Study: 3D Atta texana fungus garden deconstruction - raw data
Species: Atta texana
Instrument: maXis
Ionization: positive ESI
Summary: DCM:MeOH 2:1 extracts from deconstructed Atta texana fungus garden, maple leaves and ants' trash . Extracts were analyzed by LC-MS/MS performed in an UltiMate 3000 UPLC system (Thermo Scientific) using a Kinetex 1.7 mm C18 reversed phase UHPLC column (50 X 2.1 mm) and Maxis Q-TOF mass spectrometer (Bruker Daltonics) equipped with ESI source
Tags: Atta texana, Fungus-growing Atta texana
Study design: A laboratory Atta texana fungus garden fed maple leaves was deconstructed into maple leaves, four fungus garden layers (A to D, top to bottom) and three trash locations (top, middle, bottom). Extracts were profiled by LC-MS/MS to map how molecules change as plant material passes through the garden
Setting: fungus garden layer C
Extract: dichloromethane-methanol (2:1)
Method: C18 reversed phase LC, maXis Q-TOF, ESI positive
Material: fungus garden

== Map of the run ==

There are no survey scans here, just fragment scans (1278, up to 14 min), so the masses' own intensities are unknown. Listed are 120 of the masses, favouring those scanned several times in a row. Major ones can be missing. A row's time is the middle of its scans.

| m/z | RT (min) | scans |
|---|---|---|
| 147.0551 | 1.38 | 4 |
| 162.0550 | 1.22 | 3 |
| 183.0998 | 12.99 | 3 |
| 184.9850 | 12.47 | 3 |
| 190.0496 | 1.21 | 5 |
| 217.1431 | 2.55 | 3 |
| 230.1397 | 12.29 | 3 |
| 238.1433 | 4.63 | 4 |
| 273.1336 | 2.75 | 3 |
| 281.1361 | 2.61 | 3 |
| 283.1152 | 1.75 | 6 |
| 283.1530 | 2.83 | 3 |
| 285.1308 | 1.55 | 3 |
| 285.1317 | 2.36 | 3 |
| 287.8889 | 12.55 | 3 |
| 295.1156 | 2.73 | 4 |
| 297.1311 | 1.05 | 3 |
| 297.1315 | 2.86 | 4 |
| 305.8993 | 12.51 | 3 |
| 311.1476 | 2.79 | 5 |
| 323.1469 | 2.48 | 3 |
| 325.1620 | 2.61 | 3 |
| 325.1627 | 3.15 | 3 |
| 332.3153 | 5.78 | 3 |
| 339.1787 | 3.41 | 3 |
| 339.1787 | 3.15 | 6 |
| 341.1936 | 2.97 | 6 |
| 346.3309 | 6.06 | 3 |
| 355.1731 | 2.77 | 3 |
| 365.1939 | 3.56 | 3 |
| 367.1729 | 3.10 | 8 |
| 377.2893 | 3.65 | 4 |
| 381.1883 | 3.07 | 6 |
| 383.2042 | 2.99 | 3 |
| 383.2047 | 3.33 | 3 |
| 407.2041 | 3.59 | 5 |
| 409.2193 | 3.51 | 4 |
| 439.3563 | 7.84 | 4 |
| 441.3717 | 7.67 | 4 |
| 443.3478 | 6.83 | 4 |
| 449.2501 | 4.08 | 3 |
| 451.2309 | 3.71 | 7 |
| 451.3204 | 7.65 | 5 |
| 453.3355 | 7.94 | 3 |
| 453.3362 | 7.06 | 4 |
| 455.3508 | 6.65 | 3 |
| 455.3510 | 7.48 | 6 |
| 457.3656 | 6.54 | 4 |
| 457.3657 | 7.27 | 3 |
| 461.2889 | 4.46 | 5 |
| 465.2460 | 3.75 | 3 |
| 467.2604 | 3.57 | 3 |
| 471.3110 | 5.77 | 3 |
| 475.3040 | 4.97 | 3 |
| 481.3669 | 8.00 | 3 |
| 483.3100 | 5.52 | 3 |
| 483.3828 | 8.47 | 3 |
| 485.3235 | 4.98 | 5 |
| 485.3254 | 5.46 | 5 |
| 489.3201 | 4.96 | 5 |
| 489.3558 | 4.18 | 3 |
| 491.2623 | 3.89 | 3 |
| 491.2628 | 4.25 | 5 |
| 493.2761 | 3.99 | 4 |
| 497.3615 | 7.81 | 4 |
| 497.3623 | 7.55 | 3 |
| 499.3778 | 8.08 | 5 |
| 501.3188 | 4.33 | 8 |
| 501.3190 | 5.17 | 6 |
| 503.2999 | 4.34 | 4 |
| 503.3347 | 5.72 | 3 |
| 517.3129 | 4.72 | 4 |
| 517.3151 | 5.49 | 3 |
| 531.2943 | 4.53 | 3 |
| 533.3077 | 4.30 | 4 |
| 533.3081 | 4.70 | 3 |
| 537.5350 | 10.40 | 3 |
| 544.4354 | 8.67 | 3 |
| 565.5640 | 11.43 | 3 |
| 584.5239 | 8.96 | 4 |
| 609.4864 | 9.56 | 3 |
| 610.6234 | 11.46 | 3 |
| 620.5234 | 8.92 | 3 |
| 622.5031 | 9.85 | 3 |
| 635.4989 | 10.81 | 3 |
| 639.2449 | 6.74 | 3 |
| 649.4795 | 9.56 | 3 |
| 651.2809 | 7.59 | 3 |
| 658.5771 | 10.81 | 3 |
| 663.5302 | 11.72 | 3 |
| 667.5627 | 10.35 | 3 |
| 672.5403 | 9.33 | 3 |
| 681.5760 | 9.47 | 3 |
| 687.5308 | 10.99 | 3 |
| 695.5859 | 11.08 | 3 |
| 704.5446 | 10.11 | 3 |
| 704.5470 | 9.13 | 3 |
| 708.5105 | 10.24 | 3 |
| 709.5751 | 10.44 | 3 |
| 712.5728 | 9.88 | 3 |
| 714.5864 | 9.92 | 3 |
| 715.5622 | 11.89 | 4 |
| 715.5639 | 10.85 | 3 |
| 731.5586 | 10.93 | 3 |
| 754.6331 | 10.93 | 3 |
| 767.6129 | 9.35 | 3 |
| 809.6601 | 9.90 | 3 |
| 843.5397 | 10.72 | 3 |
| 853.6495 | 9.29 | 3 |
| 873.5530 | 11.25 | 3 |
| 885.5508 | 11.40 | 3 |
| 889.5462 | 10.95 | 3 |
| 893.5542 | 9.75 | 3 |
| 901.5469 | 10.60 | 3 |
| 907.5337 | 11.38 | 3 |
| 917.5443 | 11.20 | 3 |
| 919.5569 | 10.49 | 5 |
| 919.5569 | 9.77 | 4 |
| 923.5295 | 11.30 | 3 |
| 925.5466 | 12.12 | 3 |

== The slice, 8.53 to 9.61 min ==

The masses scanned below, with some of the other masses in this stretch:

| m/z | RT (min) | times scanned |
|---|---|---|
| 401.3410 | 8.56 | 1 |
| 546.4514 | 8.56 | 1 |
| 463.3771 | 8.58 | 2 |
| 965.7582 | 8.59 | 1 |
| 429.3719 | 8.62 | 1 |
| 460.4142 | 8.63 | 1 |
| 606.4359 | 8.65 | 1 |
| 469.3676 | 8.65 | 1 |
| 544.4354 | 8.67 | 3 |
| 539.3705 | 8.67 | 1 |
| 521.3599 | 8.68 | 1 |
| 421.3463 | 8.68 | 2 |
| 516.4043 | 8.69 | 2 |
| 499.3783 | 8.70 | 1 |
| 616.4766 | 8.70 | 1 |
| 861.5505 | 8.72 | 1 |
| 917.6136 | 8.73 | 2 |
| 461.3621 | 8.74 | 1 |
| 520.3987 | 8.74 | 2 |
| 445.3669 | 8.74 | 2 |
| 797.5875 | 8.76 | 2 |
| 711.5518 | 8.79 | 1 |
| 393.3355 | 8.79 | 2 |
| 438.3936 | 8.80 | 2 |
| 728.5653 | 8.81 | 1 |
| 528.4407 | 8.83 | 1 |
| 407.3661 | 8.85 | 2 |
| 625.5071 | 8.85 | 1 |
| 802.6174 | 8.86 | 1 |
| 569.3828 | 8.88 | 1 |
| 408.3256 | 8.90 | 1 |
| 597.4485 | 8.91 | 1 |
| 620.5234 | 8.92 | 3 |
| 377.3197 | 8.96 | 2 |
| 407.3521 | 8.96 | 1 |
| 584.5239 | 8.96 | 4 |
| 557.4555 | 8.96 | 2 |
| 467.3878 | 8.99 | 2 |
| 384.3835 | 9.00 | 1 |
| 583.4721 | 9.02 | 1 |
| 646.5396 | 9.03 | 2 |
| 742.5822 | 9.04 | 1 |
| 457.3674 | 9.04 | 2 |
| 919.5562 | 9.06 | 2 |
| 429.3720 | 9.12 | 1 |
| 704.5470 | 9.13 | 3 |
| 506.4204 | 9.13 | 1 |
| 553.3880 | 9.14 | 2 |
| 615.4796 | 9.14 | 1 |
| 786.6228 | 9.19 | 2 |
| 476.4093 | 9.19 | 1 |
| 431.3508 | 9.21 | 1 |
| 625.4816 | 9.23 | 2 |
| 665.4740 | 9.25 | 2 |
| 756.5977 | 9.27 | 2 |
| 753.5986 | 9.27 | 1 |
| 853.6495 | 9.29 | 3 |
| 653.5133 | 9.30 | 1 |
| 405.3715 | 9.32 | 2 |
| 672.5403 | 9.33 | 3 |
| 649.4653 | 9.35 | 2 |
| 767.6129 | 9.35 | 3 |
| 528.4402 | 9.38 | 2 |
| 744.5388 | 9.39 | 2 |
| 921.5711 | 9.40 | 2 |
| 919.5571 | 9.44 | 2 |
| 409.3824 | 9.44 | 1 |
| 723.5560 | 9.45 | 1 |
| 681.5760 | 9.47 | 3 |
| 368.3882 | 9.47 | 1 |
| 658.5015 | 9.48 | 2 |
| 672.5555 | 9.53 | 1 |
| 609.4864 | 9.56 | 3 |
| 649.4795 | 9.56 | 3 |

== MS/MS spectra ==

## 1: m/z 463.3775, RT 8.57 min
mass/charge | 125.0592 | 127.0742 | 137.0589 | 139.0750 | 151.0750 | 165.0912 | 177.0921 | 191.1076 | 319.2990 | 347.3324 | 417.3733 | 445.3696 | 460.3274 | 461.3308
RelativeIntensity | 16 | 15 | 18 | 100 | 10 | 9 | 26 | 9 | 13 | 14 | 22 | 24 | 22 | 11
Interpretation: Ion formula C29H51O4+; adduct and structure open. (p = 0.97).
Fragment ions:
- 125.0592: C7H9O2+
- 137.0589: C8H9O2+
- 139.0750: C8H11O2+
- 151.0750: C9H11O2+
- 165.0912: C10H13O2+
- 319.2990: C22H39O+ (C7H12O3 lost)
- 417.3733: C28H49O2+ (CH2O2 lost)
Structure candidates for C29H50O4 [M+H]+, most likely first:
- Alpha-Tocospiro A, CC(=O)C1(O)C(C)=C(C)C(=O)C12CCC(C)(CCCC(C)CCCC(C)CCCC(C)C)O2 29%
- CC(=O)C12OC(C)(CCCC(C)CCCC(C)CCCC(C)C)CCC1(O)C(=O)C(C)=C2C 5%
- (3beta,22R,23R,24S)-3,22,23-Trihydroxystigmastan-6-one, CCC(C(C)C)C(O)C(O)C(C)C1CCC2C3CC(=O)C4CC(O)CCC4(C)C3CCC12C 4%
- something else 62%

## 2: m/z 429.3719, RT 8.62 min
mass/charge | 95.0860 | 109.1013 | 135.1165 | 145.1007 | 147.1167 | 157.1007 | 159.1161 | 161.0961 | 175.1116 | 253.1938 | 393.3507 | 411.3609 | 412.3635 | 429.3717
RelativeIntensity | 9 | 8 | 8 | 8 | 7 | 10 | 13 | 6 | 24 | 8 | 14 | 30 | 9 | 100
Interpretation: Ion formula C29H49O2+; adduct and structure open. (p = 1.00). Likely class: Steroids and steroid derivatives.
Fragment ions:
- 95.0860: C7H11+
- 109.1013: C8H13+
- 157.1007: C12H13+
- 159.1161: C12H15+
- 161.0961: C11H13O+
- 175.1116: C12H15O+
- 393.3507: C29H45+ (2 H2O lost)
- 411.3609: C29H47O+ (H2O lost)
- 429.3717: C29H49O2+ (precursor)

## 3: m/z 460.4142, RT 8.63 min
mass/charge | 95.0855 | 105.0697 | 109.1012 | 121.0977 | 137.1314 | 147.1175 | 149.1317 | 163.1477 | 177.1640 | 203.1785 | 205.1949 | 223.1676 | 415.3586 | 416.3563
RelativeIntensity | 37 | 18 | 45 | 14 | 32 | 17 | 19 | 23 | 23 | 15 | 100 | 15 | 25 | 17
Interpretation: Ion formula C30H54NO2+; adduct and structure open. (p = 0.98).
Fragment ions:
- 95.0855: C7H11+
- 105.0697: C8H9+
- 109.1012: C8H13+
- 137.1314: C10H17+
- 149.1317: C11H17+
- 163.1477: C12H19+
- 177.1640: C13H21+
- 203.1785: C15H23+
- 205.1949: C15H25+
- 415.3586: C28H47O2+ (C2H7N lost)

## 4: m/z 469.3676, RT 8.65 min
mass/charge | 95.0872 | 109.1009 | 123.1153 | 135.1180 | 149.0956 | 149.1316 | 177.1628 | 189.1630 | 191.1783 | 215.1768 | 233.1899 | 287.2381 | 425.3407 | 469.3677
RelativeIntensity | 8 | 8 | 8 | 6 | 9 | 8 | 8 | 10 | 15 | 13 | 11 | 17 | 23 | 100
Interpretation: Ion C31H49O3+, likely [M+H]+ of C31H48O3; structure open. (p = 0.93). Likely class: Prenol lipids.
Fragment ions:
- 109.1009: C8H13+
- 149.0956: C10H13O+
- 149.1316: C11H17+
- 177.1628: C13H21+
- 189.1630: C14H21+
- 191.1783: C14H23+
- 233.1899: C16H25O+
- 287.2381: C20H31O+ (C11H18O2 lost)
- 425.3407: C29H45O2+ (C2H4O lost)
- 469.3677: C31H49O3+ (precursor)

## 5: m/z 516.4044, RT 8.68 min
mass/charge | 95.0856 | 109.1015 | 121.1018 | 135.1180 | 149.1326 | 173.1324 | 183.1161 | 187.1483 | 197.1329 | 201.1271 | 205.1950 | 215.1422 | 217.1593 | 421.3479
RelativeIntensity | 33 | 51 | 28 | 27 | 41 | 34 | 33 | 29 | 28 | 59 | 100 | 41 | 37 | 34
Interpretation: Ion C32H54NO4+, likely [M+NH4]+ of C32H50O4; structure open. (p = 0.96).
Fragment ions:
- 95.0856: C7H11+
- 109.1015: C8H13+
- 149.1326: C11H17+
- 173.1324: C13H17+
- 183.1161: C14H15+
- 187.1483: C14H19+
- 197.1329: C15H17+
- 201.1271: C14H17O+
- 205.1950: C15H25+
- 215.1422: C15H19O+
- 217.1593: C15H21O+
- 421.3479: C30H45O+

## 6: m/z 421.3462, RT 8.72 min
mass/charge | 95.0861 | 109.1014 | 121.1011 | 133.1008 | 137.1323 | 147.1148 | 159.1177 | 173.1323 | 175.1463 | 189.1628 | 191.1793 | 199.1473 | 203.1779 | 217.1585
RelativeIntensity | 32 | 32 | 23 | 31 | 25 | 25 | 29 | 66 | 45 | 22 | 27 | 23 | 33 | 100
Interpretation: Ion formula C30H45O+; adduct and structure open. (p = 0.98).
Fragment ions:
- 95.0861: C7H11+
- 109.1014: C8H13+
- 137.1323: C10H17+
- 159.1177: C12H15+
- 173.1323: C13H17+
- 189.1628: C14H21+
- 191.1793: C14H23+
- 199.1473: C15H19+
- 217.1585: C15H21O+

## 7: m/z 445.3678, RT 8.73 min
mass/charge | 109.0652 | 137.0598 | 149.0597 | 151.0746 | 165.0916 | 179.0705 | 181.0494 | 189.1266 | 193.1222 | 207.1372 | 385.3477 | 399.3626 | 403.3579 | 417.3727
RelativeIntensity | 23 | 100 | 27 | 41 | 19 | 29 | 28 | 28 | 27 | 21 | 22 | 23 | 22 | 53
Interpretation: Ion formula probably C29H49O3+. (p = 0.55).
Fragment ions:
- 109.0652: C7H9O+
- 137.0598: C8H9O2+
- 149.0597: C9H9O2+
- 151.0746: C9H11O2+
- 165.0916: C10H13O2+
- 179.0705: C10H11O3+
- 189.1266: C13H17O+
- 193.1222: C12H17O2+
- 207.1372: C13H19O2+
- 385.3477: C27H45O+ (C2H4O2 lost)
- 399.3626: C28H47O+ (CH2O2 lost)
- 403.3579: C27H47O2+ (C2H2O lost)
- 417.3727: C28H49O2+ (CO lost)

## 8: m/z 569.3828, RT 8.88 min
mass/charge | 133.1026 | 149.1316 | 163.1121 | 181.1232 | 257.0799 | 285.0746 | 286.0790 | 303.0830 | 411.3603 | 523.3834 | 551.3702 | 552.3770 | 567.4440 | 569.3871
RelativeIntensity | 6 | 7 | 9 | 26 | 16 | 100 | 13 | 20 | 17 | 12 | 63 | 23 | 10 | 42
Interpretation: Ion formula probably C35H53O6+. (p = 0.81).
Fragment ions:
- 149.1316: C11H17+
- 163.1121: C11H15O+
- 257.0799: C15H13O4+
- 285.0746: C16H13O5+
- 411.3603: C29H47O+ (C6H6O5 lost)
- 551.3702: C35H51O5+ (H2O lost)
- 569.3871: C35H53O6+ (precursor)
Structure candidates for C35H52O6 [M+H]+, most likely first:
- CC(C)=CCC1CC2(CC=C(C)C)C(=O)OC(CC=C(C)C)(C(=O)C(C(=O)C(C)C)C1(C)CC=CC(C)(C)O)C2=O 13%
- something else 87%

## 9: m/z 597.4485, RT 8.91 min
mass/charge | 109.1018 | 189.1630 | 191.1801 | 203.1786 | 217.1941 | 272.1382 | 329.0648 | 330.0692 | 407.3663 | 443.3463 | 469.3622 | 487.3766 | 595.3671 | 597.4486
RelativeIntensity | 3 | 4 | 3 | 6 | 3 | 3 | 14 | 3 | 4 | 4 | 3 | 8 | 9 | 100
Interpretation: Small ions: 109.1018 C8H13+. Formula: undetermined. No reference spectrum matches.

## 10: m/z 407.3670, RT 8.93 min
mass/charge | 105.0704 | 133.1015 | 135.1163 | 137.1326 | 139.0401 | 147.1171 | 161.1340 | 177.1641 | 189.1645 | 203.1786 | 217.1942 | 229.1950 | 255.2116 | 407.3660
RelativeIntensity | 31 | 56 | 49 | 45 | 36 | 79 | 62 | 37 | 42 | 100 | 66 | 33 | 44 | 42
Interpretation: Ion formula C30H47+; adduct and structure open. (p = 1.00).
Fragment ions:
- 105.0704: C8H9+
- 137.1326: C10H17+
- 177.1641: C13H21+
- 189.1645: C14H21+
- 203.1786: C15H23+
- 217.1942: C16H25+ (C14H22 lost)
- 229.1950: C17H25+ (C13H22 lost)
- 255.2116: C19H27+ (C11H20 lost)
- 407.3660: C30H47+ (precursor)
Structure candidates for C30H50O2 [M+H-2H2O]+, most likely first:
- Betulin, C=C(C)C1CCC2(CO)CCC3(C)C(CCC4C5(C)CCC(O)C(C)(C)C5CCC43C)C12 16%
- Arnidiol, C=C1CCC2(C)C(O)CC3(C)C(CCC4C5(C)CCC(O)C(C)(C)C5CCC43C)C2C1C 7%
- 3-epi-glochidiol, C=C(C)C1CCC2(C)CCC3(C)C(CCC4C5(C)C(O)CC(O)C(C)(C)C5CCC43C)C12 5%
- 16alpha-hydroxy-beta-amyrin, CC1(C)CCC2(C)C(O)CC3(C)C(=CCC4C5(C)CCC(O)C(C)(C)C5CCC43C)C2C1 3%
- something else 69%

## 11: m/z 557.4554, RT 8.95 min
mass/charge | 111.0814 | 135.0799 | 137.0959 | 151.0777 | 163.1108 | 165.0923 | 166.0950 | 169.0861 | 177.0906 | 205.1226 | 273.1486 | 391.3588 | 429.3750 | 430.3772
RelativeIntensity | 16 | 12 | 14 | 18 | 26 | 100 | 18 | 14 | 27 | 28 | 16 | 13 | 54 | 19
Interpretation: Ion formula C36H61O4+; adduct and structure open.

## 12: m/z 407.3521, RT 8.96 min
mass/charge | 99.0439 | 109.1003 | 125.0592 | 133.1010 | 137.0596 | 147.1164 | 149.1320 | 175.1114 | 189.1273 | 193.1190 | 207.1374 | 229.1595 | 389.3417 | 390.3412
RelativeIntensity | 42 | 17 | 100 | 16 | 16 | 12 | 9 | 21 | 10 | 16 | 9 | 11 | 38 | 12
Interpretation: Ion formula probably C26H47O3+. This scan alone may not settle the call. (p = 0.65).
Fragment ions:
- 99.0439: C5H7O2+
- 109.1003: C8H13+
- 125.0592: C7H9O2+
- 137.0596: C8H9O2+
- 149.1320: C11H17+
- 175.1114: C12H15O+
- 189.1273: C13H17O+
- 207.1374: C13H19O2+
- 389.3417: C26H45O2+ (H2O lost)

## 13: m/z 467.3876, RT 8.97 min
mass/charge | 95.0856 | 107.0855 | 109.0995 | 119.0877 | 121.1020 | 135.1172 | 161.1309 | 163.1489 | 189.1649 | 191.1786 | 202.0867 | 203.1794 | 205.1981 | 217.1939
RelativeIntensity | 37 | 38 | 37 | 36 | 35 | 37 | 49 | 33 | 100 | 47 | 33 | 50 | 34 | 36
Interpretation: Ion formula C32H51O2+; adduct and structure open. This scan alone may not settle the call.

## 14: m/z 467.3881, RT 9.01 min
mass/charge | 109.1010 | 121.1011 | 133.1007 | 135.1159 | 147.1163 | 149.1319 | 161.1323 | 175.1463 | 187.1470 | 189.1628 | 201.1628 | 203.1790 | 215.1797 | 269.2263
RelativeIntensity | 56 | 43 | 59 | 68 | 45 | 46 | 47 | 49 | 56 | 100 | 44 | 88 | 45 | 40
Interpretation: Ion formula C32H51O2+; adduct and structure open. (p = 1.00).
Fragment ions:
- 109.1010: C8H13+
- 149.1319: C11H17+
- 161.1323: C12H17+
- 187.1470: C14H19+
- 189.1628: C14H21+
- 201.1628: C15H21+
- 203.1790: C15H23+
- 215.1797: C16H23+
- 269.2263: C20H29+ (C12H22O2 lost)

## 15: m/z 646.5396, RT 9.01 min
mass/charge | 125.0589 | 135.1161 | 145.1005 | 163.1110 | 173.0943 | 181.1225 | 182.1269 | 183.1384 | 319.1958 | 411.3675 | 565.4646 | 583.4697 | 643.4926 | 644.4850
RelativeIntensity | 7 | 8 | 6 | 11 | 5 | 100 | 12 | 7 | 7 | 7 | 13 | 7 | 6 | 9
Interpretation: Ion formula probably C40H72NO5+.
Fragment ions:
- 125.0589: C7H9O2+
- 163.1110: C11H15O+
- 181.1225: C11H17O2+
- 183.1384: C11H19O2+
- 583.4697: C38H63O4+

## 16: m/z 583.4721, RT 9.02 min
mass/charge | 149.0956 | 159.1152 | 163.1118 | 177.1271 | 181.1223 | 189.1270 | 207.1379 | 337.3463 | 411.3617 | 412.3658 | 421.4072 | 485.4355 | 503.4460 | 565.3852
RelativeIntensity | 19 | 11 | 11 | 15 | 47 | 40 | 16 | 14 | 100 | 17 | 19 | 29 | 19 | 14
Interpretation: Ion formula probably C38H63O4+. (p = 0.81).
Fragment ions:
- 149.0956: C10H13O+
- 163.1118: C11H15O+
- 177.1271: C12H17O+
- 181.1223: C11H17O2+
- 189.1270: C13H17O+
- 207.1379: C13H19O2+
- 337.3463: C23H45O+
- 411.3617: C29H47O+ (C9H16O3 lost)
- 485.4355: C33H57O2+ (C5H6O2 lost)
- 503.4460: C33H59O3+ (C5H4O lost)

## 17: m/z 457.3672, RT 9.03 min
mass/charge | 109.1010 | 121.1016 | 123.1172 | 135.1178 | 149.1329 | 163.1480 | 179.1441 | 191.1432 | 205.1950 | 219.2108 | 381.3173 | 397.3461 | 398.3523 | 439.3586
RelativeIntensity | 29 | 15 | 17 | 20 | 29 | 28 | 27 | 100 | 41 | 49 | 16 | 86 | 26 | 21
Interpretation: Ion formula C30H49O3+; adduct and structure open. (p = 1.00).
Fragment ions:
- 109.1010: C8H13+
- 123.1172: C9H15+
- 149.1329: C11H17+
- 163.1480: C12H19+
- 191.1432: C13H19O+
- 205.1950: C15H25+
- 219.2108: C16H27+
- 397.3461: C28H45O+ (C2H4O2 lost)
- 439.3586: C30H47O2+ (H2O lost)

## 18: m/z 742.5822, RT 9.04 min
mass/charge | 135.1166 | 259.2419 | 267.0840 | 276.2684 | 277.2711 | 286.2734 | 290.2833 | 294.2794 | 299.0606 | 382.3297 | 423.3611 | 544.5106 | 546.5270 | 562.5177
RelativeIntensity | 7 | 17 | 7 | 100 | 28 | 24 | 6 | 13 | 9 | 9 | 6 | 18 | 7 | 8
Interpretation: [M+H]+ of HexCer 36:2;O3, C42H79NO9. (p = 0.94).
Fragment ions:
- 259.2419: C19H31+
- 276.2684: C19H34N+
- 286.2734: C17H36NO2+
- 290.2833: C20H36N+
- 294.2794: C19H36NO+
- 382.3297: C23H44NO3+
- 544.5106: C36H66NO2+ (C6H14O7 lost)
- 562.5177: C36H68NO3+ (C6H12O6 lost)

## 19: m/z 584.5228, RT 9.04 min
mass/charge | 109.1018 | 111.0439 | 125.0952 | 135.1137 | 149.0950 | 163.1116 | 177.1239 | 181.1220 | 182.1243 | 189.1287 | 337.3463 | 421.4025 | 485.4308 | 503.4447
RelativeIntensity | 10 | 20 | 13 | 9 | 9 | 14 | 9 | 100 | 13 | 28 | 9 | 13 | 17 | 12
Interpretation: Ion C35H70NO5+, likely [M+NH4]+ of C35H66O5; structure open. (p = 0.76).
Fragment ions:
- 109.1018: C8H13+
- 111.0439: C6H7O2+
- 125.0952: C8H13O+
- 149.0950: C10H13O+
- 163.1116: C11H15O+
- 181.1220: C11H17O2+
- 337.3463: C23H45O+
- 421.4025: C28H53O2+ (C7H17NO3 lost)
- 503.4447: C33H59O3+

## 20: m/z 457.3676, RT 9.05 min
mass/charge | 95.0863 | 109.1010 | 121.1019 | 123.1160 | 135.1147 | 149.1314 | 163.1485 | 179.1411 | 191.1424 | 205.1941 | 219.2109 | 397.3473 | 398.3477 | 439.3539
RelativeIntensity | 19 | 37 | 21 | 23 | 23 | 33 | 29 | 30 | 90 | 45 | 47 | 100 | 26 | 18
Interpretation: Ion formula C30H49O3+; adduct and structure open. (p = 1.00).
Fragment ions:
- 95.0863: C7H11+
- 109.1010: C8H13+
- 123.1160: C9H15+
- 149.1314: C11H17+
- 163.1485: C12H19+
- 191.1424: C13H19O+
- 205.1941: C15H25+
- 219.2109: C16H27+
- 397.3473: C28H45O+ (C2H4O2 lost)

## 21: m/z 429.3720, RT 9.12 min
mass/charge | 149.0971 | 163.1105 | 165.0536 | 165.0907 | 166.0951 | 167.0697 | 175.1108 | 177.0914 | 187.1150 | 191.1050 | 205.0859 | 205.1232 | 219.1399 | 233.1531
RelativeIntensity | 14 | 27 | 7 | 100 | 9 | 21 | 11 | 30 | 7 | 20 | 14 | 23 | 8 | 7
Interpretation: Ion formula C29H49O2+; adduct and structure open. (p = 0.97).
Fragment ions:
- 165.0907: C10H13O2+
- 175.1108: C12H15O+
- 177.0914: C11H13O2+
- 205.1232: C13H17O2+
- 233.1531: C15H21O2+ (C14H28 lost)

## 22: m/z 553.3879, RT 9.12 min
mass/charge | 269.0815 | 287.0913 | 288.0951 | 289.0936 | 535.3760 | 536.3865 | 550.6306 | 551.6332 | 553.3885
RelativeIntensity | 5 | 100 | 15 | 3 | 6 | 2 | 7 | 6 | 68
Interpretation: Ion C35H53O5+, likely [M+H]+ of C35H52O5; structure open. (p = 0.89).
Fragment ions:
- 269.0815: C16H13O4+
- 287.0913: C16H15O5+
- 535.3760: C35H51O4+ (H2O lost)
- 553.3885: C35H53O5+ (precursor)

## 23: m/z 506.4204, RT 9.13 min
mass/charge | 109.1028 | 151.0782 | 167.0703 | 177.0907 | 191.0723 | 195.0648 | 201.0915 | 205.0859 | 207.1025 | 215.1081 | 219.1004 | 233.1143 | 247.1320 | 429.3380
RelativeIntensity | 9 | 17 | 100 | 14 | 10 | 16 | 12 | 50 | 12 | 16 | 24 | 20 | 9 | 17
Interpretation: Formula candidates: C31H56NO4+, score 0.79. Assuming C31H56NO4+: fragment formulas: 429.3380 C28H45O3+, 247.1320 C15H19O3+, 219.1004 C13H15O3+, 205.0859 C12H13O3+, 201.0915 C13H13O2+, 195.0648 C10H11O4+, 177.0907 C11H13O2+, 167.0703 C9H11O3+. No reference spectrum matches.

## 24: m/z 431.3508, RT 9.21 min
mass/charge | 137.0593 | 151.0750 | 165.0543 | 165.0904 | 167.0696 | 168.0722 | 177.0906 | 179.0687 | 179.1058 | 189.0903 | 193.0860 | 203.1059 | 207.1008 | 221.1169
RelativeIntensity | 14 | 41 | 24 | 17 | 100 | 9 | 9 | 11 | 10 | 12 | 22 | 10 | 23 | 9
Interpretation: Ion formula probably C28H47O3+. (p = 0.72).
Fragment ions:
- 137.0593: C8H9O2+
- 151.0750: C9H11O2+
- 165.0543: C9H9O3+
- 165.0904: C10H13O2+
- 167.0696: C9H11O3+
- 177.0906: C11H13O2+
- 179.1058: C11H15O2+
- 189.0903: C12H13O2+
- 193.0860: C11H13O3+
- 203.1059: C13H15O2+
- 207.1008: C12H15O3+
- 221.1169: C13H17O3+

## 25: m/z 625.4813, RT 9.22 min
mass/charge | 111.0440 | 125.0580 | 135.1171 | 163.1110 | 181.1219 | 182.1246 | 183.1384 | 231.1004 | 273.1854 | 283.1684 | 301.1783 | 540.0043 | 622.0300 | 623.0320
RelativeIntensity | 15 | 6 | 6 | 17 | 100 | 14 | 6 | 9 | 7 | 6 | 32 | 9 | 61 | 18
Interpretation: Small ions: 111.0440 C6H7O2+. Formula: undetermined. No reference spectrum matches.

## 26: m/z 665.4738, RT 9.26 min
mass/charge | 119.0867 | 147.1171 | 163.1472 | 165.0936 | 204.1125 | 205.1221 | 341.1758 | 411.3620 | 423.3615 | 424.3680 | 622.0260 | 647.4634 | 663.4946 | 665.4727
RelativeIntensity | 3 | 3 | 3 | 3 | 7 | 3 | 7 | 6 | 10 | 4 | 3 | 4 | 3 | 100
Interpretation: Mass differences fit H2O to 647.4634. Small ions: 163.1472 C12H19+. Formula candidates: C40H66NaO6+, score 0.08. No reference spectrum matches.

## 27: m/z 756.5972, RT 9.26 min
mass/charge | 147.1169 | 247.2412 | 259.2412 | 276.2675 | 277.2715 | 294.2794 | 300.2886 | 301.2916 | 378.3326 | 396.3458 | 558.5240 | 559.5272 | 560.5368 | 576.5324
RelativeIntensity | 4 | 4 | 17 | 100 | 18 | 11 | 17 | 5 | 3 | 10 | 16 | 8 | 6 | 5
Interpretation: Ion C43H82NO9+, likely [M+H]+ of C43H81NO9; structure open. (p = 1.00). Likely class: Sphingolipids.
Fragment ions:
- 247.2412: C18H31+
- 259.2412: C19H31+
- 276.2675: C19H34N+
- 294.2794: C19H36NO+
- 300.2886: C18H38NO2+
- 396.3458: C24H46NO3+
- 558.5240: C37H68NO2+ (C6H14O7 lost)
- 560.5368: C37H70NO2+ (C6H12O7 lost)
- 576.5324: C37H70NO3+ (C6H12O6 lost)

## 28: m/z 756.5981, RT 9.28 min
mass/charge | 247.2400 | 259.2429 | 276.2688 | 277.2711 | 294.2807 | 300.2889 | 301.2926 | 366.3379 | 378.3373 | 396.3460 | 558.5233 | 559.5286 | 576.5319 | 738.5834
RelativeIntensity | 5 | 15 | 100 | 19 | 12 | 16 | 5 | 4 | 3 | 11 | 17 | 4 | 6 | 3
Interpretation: Ion C43H82NO9+, likely [M+H]+ of C43H81NO9; structure open. (p = 0.99). Likely class: Sphingolipids.
Fragment ions:
- 259.2429: C19H31+
- 276.2688: C19H34N+
- 300.2889: C18H38NO2+
- 396.3460: C24H46NO3+
- 558.5233: C37H68NO2+ (C6H14O7 lost)
- 576.5319: C37H70NO3+ (C6H12O6 lost)

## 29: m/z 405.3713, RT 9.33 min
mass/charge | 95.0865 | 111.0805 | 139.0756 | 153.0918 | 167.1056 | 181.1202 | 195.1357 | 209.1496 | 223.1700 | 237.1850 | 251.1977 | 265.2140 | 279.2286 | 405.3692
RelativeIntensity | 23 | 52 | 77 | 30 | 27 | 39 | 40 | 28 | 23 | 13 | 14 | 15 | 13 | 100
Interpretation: Small ions: 111.0805 C7H11O+. Formula: undetermined. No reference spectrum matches.

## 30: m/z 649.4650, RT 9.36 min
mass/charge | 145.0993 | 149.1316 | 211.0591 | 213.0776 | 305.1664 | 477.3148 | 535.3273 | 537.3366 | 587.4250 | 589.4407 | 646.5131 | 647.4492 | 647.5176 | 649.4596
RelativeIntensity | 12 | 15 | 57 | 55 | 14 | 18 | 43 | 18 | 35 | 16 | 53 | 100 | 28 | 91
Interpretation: Small ions: 149.1316 C11H17+. Formula: undetermined. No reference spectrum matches.

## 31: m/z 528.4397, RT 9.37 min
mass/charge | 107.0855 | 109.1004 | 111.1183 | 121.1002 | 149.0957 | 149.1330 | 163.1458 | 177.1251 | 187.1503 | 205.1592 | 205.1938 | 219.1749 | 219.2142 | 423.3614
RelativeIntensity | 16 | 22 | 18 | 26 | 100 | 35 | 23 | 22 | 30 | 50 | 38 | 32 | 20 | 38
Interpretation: Ion C34H58NO3+, likely [M+NH4]+ of C34H54O3; structure open. (p = 0.79).
Fragment ions:
- 107.0855: C8H11+
- 109.1004: C8H13+
- 149.0957: C10H13O+
- 149.1330: C11H17+
- 205.1592: C14H21O+
- 205.1938: C15H25+
- 219.1749: C15H23O+
- 423.3614: C30H47O+ (C4H11NO2 lost)

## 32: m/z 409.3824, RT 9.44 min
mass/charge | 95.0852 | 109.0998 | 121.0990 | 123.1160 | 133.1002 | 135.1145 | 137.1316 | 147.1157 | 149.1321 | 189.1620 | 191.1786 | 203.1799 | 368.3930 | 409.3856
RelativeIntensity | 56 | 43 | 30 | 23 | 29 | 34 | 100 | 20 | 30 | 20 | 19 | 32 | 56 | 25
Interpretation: Ion formula C30H49+; adduct and structure open. (p = 0.96).
Fragment ions:
- 95.0852: C7H11+
- 123.1160: C9H15+
- 137.1316: C10H17+
- 149.1321: C11H17+
- 191.1786: C14H23+
- 203.1799: C15H23+
- 409.3856: C30H49+ (precursor)

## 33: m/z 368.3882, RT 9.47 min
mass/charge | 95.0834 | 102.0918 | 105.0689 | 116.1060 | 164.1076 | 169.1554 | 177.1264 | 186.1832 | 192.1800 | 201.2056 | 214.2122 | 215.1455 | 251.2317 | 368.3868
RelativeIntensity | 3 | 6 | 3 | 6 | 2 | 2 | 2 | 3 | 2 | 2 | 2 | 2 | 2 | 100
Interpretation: Ion formula probably C24H50NO+.

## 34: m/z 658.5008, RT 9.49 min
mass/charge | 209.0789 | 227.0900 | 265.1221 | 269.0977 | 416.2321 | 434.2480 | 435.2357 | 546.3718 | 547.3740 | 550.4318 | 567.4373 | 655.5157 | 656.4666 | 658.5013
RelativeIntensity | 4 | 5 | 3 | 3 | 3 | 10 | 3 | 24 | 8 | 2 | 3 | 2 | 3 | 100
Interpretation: Mass differences fit C3H9NO2 to 567.4373. Formula: undetermined. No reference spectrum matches.

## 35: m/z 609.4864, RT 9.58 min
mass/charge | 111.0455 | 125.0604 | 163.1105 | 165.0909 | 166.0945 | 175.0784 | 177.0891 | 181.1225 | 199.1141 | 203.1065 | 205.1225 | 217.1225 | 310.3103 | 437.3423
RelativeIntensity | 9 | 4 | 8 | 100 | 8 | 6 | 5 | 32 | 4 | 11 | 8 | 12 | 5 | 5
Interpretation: Ion formula C40H65O4+; adduct and structure open. (p = 0.92).
Fragment ions:
- 125.0604: C7H9O2+
- 165.0909: C10H13O2+
- 181.1225: C11H17O2+
- 203.1065: C13H15O2+
- 205.1225: C13H17O2+
- 217.1225: C14H17O2+
- 437.3423: C30H45O2+ (C10H20O2 lost)

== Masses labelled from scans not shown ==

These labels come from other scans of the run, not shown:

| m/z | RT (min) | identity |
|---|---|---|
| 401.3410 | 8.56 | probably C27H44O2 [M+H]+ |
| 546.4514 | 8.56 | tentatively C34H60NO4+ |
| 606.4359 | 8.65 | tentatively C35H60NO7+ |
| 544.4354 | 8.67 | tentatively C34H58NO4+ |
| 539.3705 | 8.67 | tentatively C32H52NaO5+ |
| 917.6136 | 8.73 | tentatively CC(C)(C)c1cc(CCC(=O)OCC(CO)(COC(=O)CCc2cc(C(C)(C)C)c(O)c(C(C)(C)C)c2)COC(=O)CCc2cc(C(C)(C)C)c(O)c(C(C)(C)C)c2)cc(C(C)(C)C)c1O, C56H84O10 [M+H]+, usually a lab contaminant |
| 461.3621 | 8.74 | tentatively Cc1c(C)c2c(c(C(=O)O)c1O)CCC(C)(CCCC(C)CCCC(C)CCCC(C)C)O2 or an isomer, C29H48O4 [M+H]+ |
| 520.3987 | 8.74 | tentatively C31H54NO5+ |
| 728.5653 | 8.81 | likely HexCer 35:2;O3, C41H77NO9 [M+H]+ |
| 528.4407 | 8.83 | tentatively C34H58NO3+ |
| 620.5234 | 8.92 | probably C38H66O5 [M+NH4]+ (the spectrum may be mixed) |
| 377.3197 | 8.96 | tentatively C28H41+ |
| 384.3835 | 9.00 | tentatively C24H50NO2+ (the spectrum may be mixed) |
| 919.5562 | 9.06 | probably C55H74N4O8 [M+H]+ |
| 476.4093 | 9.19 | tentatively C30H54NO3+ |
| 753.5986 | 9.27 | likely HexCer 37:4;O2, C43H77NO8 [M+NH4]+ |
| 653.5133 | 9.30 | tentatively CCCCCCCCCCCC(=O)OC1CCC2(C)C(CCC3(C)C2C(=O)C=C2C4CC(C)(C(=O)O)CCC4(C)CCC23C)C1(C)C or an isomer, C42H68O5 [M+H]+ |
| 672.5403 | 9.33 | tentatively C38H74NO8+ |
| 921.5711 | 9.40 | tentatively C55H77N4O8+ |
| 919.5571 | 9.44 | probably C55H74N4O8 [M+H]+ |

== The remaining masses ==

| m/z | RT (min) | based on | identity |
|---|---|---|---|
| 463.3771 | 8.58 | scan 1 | C29H51O4+ |
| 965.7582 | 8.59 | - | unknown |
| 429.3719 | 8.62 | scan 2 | C29H49O2+ |
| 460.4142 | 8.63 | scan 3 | C30H54NO2+ |
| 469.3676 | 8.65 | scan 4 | probably C31H48O3 [M+H]+ |
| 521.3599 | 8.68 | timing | probably [M+Na]+ of the molecule that gives 516.4043 (C32H50O4) |
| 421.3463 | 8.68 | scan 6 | C30H45O+ |
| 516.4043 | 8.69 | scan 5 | probably C32H50O4 [M+NH4]+ |
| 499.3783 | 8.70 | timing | probably [M+H]+ of the molecule that gives 516.4043 (C32H50O4) |
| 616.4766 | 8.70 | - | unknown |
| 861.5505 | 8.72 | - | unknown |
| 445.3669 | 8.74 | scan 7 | tentatively C29H49O3+ |
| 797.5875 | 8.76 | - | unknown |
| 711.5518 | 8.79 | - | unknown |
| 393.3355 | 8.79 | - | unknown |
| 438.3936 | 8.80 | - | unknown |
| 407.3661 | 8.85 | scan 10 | C30H47+ |
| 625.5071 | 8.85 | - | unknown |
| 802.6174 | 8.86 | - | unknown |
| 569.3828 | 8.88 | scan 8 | tentatively C35H53O6+ |
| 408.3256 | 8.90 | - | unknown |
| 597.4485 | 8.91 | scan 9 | unknown |
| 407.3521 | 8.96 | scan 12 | tentatively C26H47O3+ |
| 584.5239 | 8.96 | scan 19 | probably C35H66O5 [M+NH4]+ |
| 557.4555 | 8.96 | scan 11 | probably C36H61O4+ |
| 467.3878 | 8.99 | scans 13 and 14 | probably C32H51O2+ |
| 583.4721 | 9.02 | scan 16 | tentatively C38H63O4+ |
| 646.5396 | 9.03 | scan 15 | tentatively C40H72NO5+ |
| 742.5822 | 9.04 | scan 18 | HexCer 36:2;O3, C42H79NO9 [M+H]+ |
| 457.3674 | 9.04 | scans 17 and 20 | C30H49O3+ |
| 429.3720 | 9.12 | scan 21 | C29H49O2+ |
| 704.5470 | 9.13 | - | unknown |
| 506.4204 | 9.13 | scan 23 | unknown |
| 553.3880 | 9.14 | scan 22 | probably C35H52O5 [M+H]+ |
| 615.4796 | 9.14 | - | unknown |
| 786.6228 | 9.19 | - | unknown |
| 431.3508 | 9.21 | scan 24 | tentatively C28H47O3+ |
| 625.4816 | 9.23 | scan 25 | unknown |
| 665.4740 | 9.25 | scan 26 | unknown |
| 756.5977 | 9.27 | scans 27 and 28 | probably C43H81NO9 [M+H]+ |
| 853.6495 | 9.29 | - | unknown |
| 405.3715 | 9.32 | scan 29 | unknown |
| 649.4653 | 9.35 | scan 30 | unknown |
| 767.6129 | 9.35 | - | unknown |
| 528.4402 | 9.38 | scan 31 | probably C34H54O3 [M+NH4]+ |
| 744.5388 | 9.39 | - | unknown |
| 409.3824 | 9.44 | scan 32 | C30H49+ |
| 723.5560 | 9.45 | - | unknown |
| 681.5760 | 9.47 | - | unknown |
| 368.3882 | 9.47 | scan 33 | tentatively C24H50NO+ |
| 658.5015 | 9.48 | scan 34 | unknown |
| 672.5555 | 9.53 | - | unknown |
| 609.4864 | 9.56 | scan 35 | C40H65O4+ |
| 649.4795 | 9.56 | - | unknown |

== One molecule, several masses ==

- At 8.69 min, 3 masses probably come from one molecule, C32H50O4: 516.4043 [M+NH4]+, 499.3783 [M+H]+ and 521.3599 [M+Na]+.